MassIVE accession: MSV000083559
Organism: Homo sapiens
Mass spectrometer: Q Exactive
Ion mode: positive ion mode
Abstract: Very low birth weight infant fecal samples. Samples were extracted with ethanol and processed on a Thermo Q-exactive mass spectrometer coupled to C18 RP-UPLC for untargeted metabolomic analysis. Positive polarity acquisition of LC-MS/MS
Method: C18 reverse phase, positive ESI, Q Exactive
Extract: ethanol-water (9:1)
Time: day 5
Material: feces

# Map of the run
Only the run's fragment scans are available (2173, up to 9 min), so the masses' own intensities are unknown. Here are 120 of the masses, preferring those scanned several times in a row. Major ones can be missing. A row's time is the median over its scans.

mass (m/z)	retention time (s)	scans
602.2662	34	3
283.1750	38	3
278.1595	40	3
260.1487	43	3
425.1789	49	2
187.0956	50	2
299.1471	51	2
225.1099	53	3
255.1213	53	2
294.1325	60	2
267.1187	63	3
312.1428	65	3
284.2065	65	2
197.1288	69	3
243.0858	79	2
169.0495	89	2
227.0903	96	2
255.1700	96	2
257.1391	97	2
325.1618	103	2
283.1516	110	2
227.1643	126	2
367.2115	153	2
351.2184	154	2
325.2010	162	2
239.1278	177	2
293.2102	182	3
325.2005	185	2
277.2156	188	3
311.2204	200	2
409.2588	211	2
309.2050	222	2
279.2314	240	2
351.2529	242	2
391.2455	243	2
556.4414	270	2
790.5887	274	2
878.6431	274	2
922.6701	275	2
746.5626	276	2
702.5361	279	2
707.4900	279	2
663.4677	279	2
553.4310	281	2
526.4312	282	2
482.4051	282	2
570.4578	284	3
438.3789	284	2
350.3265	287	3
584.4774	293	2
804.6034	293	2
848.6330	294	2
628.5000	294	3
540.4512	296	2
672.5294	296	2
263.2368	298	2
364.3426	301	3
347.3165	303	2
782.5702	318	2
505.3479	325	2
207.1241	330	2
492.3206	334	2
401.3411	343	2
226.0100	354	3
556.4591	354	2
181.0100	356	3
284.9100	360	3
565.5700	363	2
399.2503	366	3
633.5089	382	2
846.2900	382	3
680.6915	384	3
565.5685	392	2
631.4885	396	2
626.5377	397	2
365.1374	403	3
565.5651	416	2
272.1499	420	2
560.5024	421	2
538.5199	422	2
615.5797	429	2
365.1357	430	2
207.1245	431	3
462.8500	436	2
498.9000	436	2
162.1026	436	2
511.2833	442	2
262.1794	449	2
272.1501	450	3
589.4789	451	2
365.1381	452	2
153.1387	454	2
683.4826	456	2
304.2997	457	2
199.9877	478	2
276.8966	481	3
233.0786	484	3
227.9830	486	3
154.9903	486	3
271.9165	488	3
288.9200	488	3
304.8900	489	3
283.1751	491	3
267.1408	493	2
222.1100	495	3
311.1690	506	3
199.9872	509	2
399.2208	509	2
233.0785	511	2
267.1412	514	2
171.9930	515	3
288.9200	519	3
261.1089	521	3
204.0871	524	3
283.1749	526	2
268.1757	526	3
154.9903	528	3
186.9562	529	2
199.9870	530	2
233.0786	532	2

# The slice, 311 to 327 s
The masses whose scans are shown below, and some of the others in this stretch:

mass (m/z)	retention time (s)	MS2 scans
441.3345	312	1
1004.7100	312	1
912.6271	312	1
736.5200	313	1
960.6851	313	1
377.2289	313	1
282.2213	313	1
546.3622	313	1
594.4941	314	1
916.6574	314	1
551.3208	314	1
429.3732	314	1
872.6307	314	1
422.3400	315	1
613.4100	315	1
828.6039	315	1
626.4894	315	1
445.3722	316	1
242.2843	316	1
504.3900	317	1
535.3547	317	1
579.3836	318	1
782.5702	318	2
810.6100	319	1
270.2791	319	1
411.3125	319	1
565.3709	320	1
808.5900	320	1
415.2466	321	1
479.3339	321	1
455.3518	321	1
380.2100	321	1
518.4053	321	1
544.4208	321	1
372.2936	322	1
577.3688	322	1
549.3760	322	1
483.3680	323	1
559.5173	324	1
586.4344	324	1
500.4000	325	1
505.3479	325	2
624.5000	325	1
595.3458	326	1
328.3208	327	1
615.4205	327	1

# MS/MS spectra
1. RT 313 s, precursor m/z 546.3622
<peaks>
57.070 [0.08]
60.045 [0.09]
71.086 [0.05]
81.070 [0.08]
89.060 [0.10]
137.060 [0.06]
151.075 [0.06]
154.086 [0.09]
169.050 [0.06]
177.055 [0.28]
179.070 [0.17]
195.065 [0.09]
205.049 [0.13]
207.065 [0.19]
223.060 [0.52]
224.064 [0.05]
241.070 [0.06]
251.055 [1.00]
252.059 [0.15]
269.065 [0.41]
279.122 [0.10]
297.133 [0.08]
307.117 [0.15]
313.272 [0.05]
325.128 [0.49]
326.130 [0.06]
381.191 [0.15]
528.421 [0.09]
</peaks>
Ion C28H52NO9+, likely [M+NH4]+ of C28H48O9; structure open. Estimated probability 0.87.
Assigned peaks:
- 57.070 C4H9+
- 71.086 C5H11+
- 81.070 C6H9+
- 89.060 C4H9O2+
- 137.060 C8H9O2+
- 151.075 C9H11O2+
- 154.086 C8H12NO2+
- 169.050 C8H9O4+
- 177.055 C10H9O3+
- 179.070 C10H11O3+
- 195.065 C10H11O4+
- 205.049 C11H9O4+
- 207.065 C11H11O4+
- 223.060 C11H11O5+
- 241.070 C11H13O6+
- 251.055 C12H11O6+
- 269.065 C12H13O7+
- 279.122 C15H19O5+
- 297.133 C15H21O6+
- 313.272 C19H37O3+

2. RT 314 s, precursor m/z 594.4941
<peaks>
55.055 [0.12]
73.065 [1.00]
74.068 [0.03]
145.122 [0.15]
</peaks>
Ion formula probably C32H68NO8+. Estimated probability 0.52.
Structure candidates for C32H64O8 [M+NH4]+, most likely first:
- 0.32 1,6,11,16,21,26,31,36-octaoxacyclotetracontane, C1CCOCCCCOCCCCOCCCCOCCCCOCCCCOCCCCOCCCCOC1
- 0.68 not listed
Assigned peaks:
- 55.055 C4H7+
- 73.065 C4H9O+
- 145.122 C8H17O2+

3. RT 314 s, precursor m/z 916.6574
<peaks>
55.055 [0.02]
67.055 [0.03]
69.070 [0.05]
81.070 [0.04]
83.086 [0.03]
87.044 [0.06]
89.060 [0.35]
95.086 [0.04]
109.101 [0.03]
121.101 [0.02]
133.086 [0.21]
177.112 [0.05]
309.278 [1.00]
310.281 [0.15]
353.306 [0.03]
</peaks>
Likely CCCCCCCCC=CCCCCCCCC(=O)OCCOCCOCCOCCOCCOCCOCCOCCOCCOCCOCCOCCOCCOCCO or a close isomer (C46H90O16, [M+NH4]+). Estimated probability 0.74.
Assigned peaks:
- 69.070 C5H9+
- 81.070 C6H9+
- 87.044 C4H7O2+
- 89.060 C4H9O2+
- 133.086 C6H13O3+
- 177.112 C8H17O4+
- 309.278 C20H37O2+

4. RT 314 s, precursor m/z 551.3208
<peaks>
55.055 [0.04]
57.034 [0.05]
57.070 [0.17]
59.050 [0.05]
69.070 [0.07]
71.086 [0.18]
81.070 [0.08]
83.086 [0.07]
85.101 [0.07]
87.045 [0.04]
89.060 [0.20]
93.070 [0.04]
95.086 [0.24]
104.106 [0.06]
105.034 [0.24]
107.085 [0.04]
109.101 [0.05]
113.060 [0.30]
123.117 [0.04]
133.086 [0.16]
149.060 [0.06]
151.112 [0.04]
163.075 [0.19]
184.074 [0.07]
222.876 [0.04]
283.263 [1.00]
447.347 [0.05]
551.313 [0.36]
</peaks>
Elutes with scan 1, and together they fit one molecule, C28H48O9, as [M+NH4]+ there and [M+Na]+ here. The ion is then C28H48NaO9+.
Assigned peaks:
- 57.034 C3H5O+
- 57.070 C4H9+
- 59.050 C3H7O+
- 69.070 C5H9+
- 71.086 C5H11+
- 81.070 C6H9+
- 83.086 C6H11+
- 85.101 C6H13+
- 87.045 C4H7O2+
- 89.060 C4H9O2+
- 93.070 C7H9+
- 95.086 C7H11+
- 105.034 C7H5O+
- 107.085 C8H11+
- 109.101 C8H13+
- 113.060 C6H9O2+
- 123.117 C9H15+
- 133.086 C6H13O3+
- 149.060 C9H9O2+
- 151.112 C10H15O+
- 163.075 C10H11O2+
- 283.263 C18H35O2+
- 551.313 C28H48NaO9+ (precursor)

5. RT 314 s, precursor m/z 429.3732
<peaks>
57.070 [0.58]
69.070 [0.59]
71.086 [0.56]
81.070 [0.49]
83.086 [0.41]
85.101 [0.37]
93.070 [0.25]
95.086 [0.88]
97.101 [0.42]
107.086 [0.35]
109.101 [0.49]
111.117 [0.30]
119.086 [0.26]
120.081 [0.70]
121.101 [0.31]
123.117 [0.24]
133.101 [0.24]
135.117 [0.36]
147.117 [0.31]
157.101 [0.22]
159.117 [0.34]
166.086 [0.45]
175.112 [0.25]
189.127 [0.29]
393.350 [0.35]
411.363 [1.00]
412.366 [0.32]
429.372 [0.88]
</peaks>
Neutral losses: H2O to 411.363. Fragments with one fitting formula: 159.117 C12H15+, 157.101 C12H13+, 147.117 C11H15+, 135.117 C10H15+, 133.101 C10H13+, 123.117 C9H15+, 121.101 C9H13+, 120.081 C8H10N+, 119.086 C9H11+, 111.117 C8H15+, 109.101 C8H13+, 107.086 C8H11+, 97.101 C7H13+, 95.086 C7H11+, 93.070 C7H9+, 85.101 C6H13+, 83.086 C6H11+, 81.070 C6H9+, 71.086 C5H11+, 69.070 C5H9+, 57.070 C4H9+.

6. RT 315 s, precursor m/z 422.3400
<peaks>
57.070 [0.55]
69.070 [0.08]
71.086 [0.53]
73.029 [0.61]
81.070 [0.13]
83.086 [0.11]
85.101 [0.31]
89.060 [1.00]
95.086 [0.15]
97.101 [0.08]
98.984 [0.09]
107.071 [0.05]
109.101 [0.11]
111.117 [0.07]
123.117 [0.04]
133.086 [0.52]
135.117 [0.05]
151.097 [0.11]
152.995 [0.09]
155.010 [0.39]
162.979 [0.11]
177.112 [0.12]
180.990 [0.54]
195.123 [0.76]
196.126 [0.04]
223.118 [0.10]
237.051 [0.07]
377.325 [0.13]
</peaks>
Fragments with one fitting formula: 111.117 C8H15+, 109.101 C8H13+, 107.071 C4H11O3+, 97.101 C7H13+, 95.086 C7H11+, 89.060 C4H9O2+, 85.101 C6H13+, 83.086 C6H11+, 81.070 C6H9+, 73.029 C3H5O2+, 71.086 C5H11+, 69.070 C5H9+, 57.070 C4H9+.

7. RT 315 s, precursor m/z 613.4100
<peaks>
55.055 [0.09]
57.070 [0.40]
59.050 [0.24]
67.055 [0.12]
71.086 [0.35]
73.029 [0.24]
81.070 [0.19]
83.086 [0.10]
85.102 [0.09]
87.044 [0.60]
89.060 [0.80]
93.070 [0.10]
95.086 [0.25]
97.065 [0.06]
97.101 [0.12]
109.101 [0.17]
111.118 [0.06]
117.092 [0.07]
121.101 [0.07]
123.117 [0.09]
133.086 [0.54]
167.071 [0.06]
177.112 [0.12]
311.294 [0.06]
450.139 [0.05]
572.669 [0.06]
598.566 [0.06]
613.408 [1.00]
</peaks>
Ion C35H58NaO7+, likely [M+Na]+ of C35H58O7; structure open. This ion alone may not settle the call. Estimated probability 0.72.
Assigned peaks:
- 55.055 C4H7+
- 57.070 C4H9+
- 59.050 C3H7O+
- 67.055 C5H7+
- 71.086 C5H11+
- 73.029 C3H5O2+
- 81.070 C6H9+
- 83.086 C6H11+
- 85.102 C6H13+
- 87.044 C4H7O2+
- 93.070 C7H9+
- 95.086 C7H11+
- 97.065 C6H9O+
- 97.101 C7H13+
- 109.101 C8H13+
- 111.118 C8H15+
- 117.092 C6H13O2+
- 121.101 C9H13+
- 123.117 C9H15+
- 167.071 C9H11O3+
- 311.294 C20H39O2+
- 613.408 C35H58NaO7+ (precursor)

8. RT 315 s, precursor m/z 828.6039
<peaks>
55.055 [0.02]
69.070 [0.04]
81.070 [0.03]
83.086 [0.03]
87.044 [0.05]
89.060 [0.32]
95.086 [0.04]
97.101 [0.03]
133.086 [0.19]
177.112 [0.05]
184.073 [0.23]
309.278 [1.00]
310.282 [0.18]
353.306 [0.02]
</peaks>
[M+NH4]+ of C42H82O14; a weak lead is CCCCCCCCC=CCCCCCCCC(=O)OCCOCCOCCOCCOCCOCCOCCOCCOCCOCCOCCOCCO or something close to it. Estimated probability 0.68.
Assigned peaks:
- 87.044 C4H7O2+
- 89.060 C4H9O2+
- 95.086 C7H11+
- 133.086 C6H13O3+
- 177.112 C8H17O4+
- 309.278 C20H37O2+

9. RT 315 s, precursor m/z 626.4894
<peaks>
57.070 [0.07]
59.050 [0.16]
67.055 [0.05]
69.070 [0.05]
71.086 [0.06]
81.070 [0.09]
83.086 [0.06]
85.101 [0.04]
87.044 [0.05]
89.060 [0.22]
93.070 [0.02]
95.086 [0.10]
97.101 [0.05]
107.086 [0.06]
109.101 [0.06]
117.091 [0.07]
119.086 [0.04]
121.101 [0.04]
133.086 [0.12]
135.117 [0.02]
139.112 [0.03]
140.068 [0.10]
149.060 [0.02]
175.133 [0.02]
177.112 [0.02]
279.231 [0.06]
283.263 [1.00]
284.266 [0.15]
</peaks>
Fragments with one fitting formula: 109.101 C8H13+, 107.086 C8H11+, 97.101 C7H13+, 95.086 C7H11+, 89.060 C4H9O2+, 83.086 C6H11+, 81.070 C6H9+, 71.086 C5H11+, 69.070 C5H9+, 59.050 C3H7O+, 57.070 C4H9+.

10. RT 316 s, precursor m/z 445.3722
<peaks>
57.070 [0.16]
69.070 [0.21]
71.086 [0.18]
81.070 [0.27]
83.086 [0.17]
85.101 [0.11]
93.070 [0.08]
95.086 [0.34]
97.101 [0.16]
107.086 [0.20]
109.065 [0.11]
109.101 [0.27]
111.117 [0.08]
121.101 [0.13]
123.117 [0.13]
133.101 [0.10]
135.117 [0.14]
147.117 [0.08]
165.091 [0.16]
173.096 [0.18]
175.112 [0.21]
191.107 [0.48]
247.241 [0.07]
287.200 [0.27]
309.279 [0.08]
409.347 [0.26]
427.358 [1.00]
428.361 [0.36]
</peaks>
Fragments with one fitting formula: 147.117 C11H15+, 135.117 C10H15+, 133.101 C10H13+, 123.117 C9H15+, 121.101 C9H13+, 111.117 C8H15+, 109.101 C8H13+, 107.086 C8H11+, 97.101 C7H13+, 95.086 C7H11+, 93.070 C7H9+, 85.101 C6H13+, 83.086 C6H11+, 81.070 C6H9+, 71.086 C5H11+, 69.070 C5H9+, 57.070 C4H9+.

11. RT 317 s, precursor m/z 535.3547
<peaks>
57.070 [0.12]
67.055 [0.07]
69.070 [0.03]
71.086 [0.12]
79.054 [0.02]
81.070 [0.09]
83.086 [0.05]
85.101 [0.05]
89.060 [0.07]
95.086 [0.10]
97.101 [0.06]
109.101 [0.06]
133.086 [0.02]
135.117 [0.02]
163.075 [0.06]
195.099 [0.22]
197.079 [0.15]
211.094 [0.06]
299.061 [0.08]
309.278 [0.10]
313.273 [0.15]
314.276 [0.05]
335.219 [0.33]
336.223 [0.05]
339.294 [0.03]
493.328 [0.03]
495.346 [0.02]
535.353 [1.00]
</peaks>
Fragments with one fitting formula: 135.117 C10H15+, 109.101 C8H13+, 97.101 C7H13+, 95.086 C7H11+, 89.060 C4H9O2+, 85.101 C6H13+, 83.086 C6H11+, 81.070 C6H9+, 79.054 C6H7+, 71.086 C5H11+, 69.070 C5H9+, 67.055 C5H7+, 57.070 C4H9+.

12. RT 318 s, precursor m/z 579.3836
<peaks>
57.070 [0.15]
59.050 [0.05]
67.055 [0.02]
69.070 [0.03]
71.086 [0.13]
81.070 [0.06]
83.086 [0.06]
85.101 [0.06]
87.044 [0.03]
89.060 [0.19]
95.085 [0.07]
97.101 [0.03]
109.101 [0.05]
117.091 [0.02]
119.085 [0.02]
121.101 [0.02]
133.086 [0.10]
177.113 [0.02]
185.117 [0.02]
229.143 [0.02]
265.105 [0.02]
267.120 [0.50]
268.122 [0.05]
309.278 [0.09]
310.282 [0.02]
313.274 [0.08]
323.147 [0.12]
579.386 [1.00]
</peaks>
Ion formula probably C31H56NaO8+. Estimated probability 0.56.
Assigned peaks:
- 57.070 C4H9+
- 59.050 C3H7O+
- 67.055 C5H7+
- 69.070 C5H9+
- 71.086 C5H11+
- 81.070 C6H9+
- 83.086 C6H11+
- 85.101 C6H13+
- 87.044 C4H7O2+
- 95.085 C7H11+
- 97.101 C7H13+
- 109.101 C8H13+
- 229.143 C12H21O4+
- 267.120 C12H20NaO5+
- 313.274 C19H37O3+
- 323.147 C15H24NaO6+
- 579.386 C31H56NaO8+ (precursor)

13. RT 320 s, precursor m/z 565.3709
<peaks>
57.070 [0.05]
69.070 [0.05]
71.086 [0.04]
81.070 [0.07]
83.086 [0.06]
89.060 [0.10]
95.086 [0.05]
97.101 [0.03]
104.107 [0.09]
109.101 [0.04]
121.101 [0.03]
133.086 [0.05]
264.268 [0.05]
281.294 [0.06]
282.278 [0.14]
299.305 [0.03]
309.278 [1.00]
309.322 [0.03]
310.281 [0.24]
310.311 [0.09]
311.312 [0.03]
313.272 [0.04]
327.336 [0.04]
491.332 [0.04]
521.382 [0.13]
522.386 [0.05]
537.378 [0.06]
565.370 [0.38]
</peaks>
Neutral losses: CO2 to 521.382. Fragments with one fitting formula: 104.107 C5H14NO+, 95.086 C7H11+, 89.060 C4H9O2+, 83.086 C6H11+, 81.070 C6H9+, 69.070 C5H9+, 57.070 C4H9+.

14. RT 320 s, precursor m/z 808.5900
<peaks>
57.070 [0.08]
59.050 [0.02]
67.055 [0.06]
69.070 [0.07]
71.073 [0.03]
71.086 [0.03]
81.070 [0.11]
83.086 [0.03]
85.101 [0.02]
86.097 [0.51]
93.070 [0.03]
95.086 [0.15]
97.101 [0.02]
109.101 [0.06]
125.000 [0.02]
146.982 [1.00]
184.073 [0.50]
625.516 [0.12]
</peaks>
Ion C44H84NNaO8P+, likely [M+Na]+ of C44H84NO8P; structure open. Estimated probability 0.73. Likely class: Glycerophospholipids.
Assigned peaks:
- 57.070 C4H9+
- 67.055 C5H7+
- 69.070 C5H9+
- 81.070 C6H9+
- 86.097 C5H12N+
- 95.086 C7H11+
- 109.101 C8H13+
- 146.982 C2H5NaO4P+

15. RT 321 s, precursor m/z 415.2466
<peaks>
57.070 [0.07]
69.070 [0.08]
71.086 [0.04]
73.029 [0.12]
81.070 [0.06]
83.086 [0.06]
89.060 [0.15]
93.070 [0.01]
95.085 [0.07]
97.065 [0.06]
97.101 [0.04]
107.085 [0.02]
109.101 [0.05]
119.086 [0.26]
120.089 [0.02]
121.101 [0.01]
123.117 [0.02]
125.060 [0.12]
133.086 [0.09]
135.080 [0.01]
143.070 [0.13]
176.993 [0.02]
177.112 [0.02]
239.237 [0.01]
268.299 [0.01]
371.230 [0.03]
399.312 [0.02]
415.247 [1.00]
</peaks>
Ion formula probably C25H35O5+. Estimated probability 0.57.
Structure candidates for C25H34O5 [M+H]+, most likely first:
- 0.20 (3-dodecyl-1,4-dioxonaphthalen-2-yl) ethyl carbonate, CCCCCCCCCCCCC1=C(OC(=O)OCC)C(=O)c2ccccc2C1=O
- 0.80 not listed
Assigned peaks:
- 57.070 C4H9+
- 69.070 C5H9+
- 71.086 C5H11+
- 73.029 C3H5O2+
- 81.070 C6H9+
- 83.086 C6H11+
- 93.070 C7H9+
- 95.085 C7H11+
- 97.065 C6H9O+
- 97.101 C7H13+
- 107.085 C8H11+
- 109.101 C8H13+
- 119.086 C9H11+
- 121.101 C9H13+
- 123.117 C9H15+
- 125.060 C7H9O2+
- 135.080 C9H11O+
- 143.070 C7H11O3+
- 415.247 C25H35O5+ (precursor)

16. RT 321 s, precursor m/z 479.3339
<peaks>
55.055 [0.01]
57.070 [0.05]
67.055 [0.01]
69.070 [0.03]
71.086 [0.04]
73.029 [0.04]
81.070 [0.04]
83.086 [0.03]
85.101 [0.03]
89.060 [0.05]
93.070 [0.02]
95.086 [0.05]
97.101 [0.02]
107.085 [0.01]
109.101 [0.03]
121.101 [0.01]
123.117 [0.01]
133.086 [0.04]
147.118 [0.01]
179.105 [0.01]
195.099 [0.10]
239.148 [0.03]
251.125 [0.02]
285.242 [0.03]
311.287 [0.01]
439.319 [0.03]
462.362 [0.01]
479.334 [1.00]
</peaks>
Fragments with one fitting formula: 147.118 C11H15+, 123.117 C9H15+, 121.101 C9H13+, 109.101 C8H13+, 107.085 C8H11+, 97.101 C7H13+, 95.086 C7H11+, 93.070 C7H9+, 89.060 C4H9O2+, 85.101 C6H13+, 83.086 C6H11+, 81.070 C6H9+, 73.029 C3H5O2+, 71.086 C5H11+, 69.070 C5H9+, 67.055 C5H7+, 57.070 C4H9+, 55.055 C4H7+. Candidate ion formulas, none certain: C26H48NaO6+, score 0.21.

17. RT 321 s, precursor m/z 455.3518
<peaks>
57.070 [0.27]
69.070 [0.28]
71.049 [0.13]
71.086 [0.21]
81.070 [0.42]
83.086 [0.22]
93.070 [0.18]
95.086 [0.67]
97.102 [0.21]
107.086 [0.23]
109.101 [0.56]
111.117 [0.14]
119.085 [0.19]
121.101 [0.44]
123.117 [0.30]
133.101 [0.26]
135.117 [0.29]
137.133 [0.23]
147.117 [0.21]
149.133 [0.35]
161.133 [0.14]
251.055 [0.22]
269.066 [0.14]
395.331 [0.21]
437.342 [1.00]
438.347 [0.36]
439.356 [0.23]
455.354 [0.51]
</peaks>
Ion formula C30H47O3+; adduct and structure open. Estimated probability 1.00.
Assigned peaks:
- 57.070 C4H9+
- 69.070 C5H9+
- 71.049 C4H7O+
- 71.086 C5H11+
- 81.070 C6H9+
- 83.086 C6H11+
- 93.070 C7H9+
- 95.086 C7H11+
- 97.102 C7H13+
- 107.086 C8H11+
- 109.101 C8H13+
- 111.117 C8H15+
- 119.085 C9H11+
- 121.101 C9H13+
- 123.117 C9H15+
- 133.101 C10H13+
- 135.117 C10H15+
- 137.133 C10H17+
- 147.117 C11H15+
- 149.133 C11H17+
- 161.133 C12H17+
- 395.331 C28H43O+ (loss of C2H4O2)
- 437.342 C30H45O2+ (loss of H2O)
- 455.354 C30H47O3+ (precursor)

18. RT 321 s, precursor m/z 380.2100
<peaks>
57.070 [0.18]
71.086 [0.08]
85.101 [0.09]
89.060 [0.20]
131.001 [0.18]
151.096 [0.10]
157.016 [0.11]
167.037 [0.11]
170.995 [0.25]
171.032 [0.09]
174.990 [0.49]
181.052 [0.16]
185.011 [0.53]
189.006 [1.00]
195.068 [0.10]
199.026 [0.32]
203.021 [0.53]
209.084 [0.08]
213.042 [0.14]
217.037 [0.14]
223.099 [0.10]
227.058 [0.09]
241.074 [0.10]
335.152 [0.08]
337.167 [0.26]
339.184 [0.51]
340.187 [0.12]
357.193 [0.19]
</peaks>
Reads as metal adduct ion. Estimated probability 0.87.

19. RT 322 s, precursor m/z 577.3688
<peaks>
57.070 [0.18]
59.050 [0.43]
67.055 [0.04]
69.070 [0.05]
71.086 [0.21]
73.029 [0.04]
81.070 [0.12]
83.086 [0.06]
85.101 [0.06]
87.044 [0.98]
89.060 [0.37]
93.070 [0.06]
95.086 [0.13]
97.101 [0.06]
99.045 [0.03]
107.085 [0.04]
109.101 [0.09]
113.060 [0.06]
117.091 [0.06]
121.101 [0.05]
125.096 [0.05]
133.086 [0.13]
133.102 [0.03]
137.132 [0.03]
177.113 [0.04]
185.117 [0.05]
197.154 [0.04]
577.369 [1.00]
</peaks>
Ion formula probably C31H54NaO8+. This ion alone may not settle the call. Estimated probability 0.66.
Assigned peaks:
- 57.070 C4H9+
- 59.050 C3H7O+
- 67.055 C5H7+
- 69.070 C5H9+
- 71.086 C5H11+
- 81.070 C6H9+
- 83.086 C6H11+
- 85.101 C6H13+
- 87.044 C4H7O2+
- 93.070 C7H9+
- 95.086 C7H11+
- 97.101 C7H13+
- 107.085 C8H11+
- 109.101 C8H13+
- 113.060 C6H9O2+
- 117.091 C6H13O2+
- 121.101 C9H13+
- 125.096 C8H13O+
- 185.117 C10H17O3+
- 577.369 C31H54NaO8+ (precursor)

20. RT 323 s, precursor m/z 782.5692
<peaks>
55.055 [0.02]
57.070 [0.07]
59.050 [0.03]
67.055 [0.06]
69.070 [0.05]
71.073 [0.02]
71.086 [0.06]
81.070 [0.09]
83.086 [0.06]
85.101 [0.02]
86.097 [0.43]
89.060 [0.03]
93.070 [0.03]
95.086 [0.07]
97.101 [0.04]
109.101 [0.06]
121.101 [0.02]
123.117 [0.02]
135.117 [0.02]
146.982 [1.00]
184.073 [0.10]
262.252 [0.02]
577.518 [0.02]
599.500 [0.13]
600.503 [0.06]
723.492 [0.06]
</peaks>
[M+Na]+ of PC 34:1, C42H82NO8P. Estimated probability 0.92.
Assigned peaks:
- 57.070 C4H9+
- 67.055 C5H7+
- 69.070 C5H9+
- 71.086 C5H11+
- 81.070 C6H9+
- 83.086 C6H11+
- 86.097 C5H12N+
- 95.086 C7H11+
- 97.101 C7H13+
- 109.101 C8H13+
- 146.982 C2H5NaO4P+
- 723.492 C39H73NaO8P+ (loss of C3H9N)

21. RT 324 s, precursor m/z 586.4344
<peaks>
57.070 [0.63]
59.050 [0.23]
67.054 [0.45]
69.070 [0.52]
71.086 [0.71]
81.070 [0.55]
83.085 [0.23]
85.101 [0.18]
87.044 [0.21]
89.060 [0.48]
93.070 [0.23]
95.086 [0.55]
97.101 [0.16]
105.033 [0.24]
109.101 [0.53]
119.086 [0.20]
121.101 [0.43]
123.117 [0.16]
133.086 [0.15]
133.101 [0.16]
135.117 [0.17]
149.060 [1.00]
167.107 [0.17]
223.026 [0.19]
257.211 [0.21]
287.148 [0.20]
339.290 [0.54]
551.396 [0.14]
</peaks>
Ion formula probably C32H60NO8+. A better scan would help confirm this. Estimated probability 0.54.
Structure candidates for C32H56O8 [M+NH4]+, most likely first:
- 0.25 CCCCCCCCCCCCCOCCOCCOCCOCCOCCOCCOC(=O)c1ccccc1
- 0.75 not listed
Assigned peaks:
- 57.070 C4H9+
- 59.050 C3H7O+
- 67.054 C5H7+
- 69.070 C5H9+
- 71.086 C5H11+
- 81.070 C6H9+
- 83.085 C6H11+
- 85.101 C6H13+
- 87.044 C4H7O2+
- 93.070 C7H9+
- 95.086 C7H11+
- 97.101 C7H13+
- 105.033 C7H5O+
- 109.101 C8H13+
- 119.086 C9H11+
- 121.101 C9H13+
- 123.117 C9H15+
- 133.101 C10H13+
- 135.117 C10H15+
- 149.060 C9H9O2+
- 167.107 C10H15O2+
- 257.211 C15H29O3+
- 287.148 C14H23O6+
- 339.290 C21H39O3+
- 551.396 C32H55O7+ (loss of H2O + NH3)

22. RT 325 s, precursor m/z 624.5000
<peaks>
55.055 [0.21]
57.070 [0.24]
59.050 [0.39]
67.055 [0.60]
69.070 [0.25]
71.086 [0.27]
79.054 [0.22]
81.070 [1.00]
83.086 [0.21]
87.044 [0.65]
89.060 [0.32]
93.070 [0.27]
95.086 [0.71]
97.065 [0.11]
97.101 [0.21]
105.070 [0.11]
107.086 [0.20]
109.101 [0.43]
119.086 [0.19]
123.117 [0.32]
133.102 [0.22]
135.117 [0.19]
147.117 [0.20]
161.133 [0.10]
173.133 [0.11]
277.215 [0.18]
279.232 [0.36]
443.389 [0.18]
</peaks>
Ion formula probably C33H70NO9+. The call may need more than this one scan. Estimated probability 0.57.
Structure candidates for C33H66O9 [M+NH4]+, most likely first:
- 0.39 CCCCCCCCCCOCCOCCOCCOCCOCCOCCOCCOC(=O)CCCCCCCC
- 0.61 not listed
Assigned peaks:
- 55.055 C4H7+
- 57.070 C4H9+
- 59.050 C3H7O+
- 67.055 C5H7+
- 69.070 C5H9+
- 71.086 C5H11+
- 79.054 C6H7+
- 81.070 C6H9+
- 83.086 C6H11+
- 87.044 C4H7O2+
- 93.070 C7H9+
- 95.086 C7H11+
- 97.065 C6H9O+
- 97.101 C7H13+
- 105.070 C8H9+
- 107.086 C8H11+
- 109.101 C8H13+
- 119.086 C9H11+
- 123.117 C9H15+
- 133.102 C10H13+
- 135.117 C10H15+
- 147.117 C11H15+
- 161.133 C12H17+
- 173.133 C13H17+
- 277.215 C18H29O2+
- 279.232 C18H31O2+

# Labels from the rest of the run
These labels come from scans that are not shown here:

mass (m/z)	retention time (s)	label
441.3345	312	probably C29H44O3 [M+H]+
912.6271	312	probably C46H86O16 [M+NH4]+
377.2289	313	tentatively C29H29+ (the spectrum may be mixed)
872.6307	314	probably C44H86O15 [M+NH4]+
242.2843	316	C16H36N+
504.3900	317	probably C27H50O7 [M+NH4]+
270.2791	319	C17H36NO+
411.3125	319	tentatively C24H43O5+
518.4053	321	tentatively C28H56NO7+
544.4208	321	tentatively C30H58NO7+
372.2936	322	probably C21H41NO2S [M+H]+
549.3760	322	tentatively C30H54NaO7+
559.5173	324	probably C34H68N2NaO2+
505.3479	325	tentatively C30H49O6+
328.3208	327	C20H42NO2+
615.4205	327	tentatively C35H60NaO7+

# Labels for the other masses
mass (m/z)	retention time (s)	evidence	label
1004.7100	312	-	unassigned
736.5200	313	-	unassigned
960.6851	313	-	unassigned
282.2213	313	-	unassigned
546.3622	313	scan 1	probably C28H48O9 [M+NH4]+
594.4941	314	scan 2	tentatively C32H68NO8+
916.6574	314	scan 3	likely CCCCCCCCC=CCCCCCCCC(=O)OCCOCCOCCOCCOCCOCCOCCOCCOCCOCCOCCOCCOCCOCCO or an isomer, C46H90O16 [M+NH4]+, usually a lab contaminant
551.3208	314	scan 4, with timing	probably [M+Na]+ of the molecule that gives 546.3622 (C28H48O9)
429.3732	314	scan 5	unassigned
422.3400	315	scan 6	unassigned
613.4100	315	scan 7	probably C35H58O7 [M+Na]+
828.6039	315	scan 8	tentatively CCCCCCCCC=CCCCCCCCC(=O)OCCOCCOCCOCCOCCOCCOCCOCCOCCOCCOCCOCCO or an isomer, C42H82O14 [M+NH4]+, usually a lab contaminant
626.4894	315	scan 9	unassigned
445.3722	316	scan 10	unassigned
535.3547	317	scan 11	unassigned
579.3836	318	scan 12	tentatively C31H56NaO8+
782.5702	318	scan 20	PC 34:1, C42H82NO8P [M+Na]+
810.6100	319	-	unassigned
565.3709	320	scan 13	unassigned
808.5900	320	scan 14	probably C44H84NO8P [M+Na]+
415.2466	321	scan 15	tentatively C25H35O5+
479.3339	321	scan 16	unassigned
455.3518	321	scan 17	C30H47O3+
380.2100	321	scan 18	probably a metal adduct ion
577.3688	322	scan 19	tentatively C31H54NaO8+
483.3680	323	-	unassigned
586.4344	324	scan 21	tentatively C32H60NO8+
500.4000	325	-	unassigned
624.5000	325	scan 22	tentatively C33H70NO9+
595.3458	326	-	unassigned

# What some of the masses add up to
- At 313 s, 2 masses probably come from one molecule, C28H48O9: 546.3622 [M+NH4]+ and 551.3208 [M+Na]+.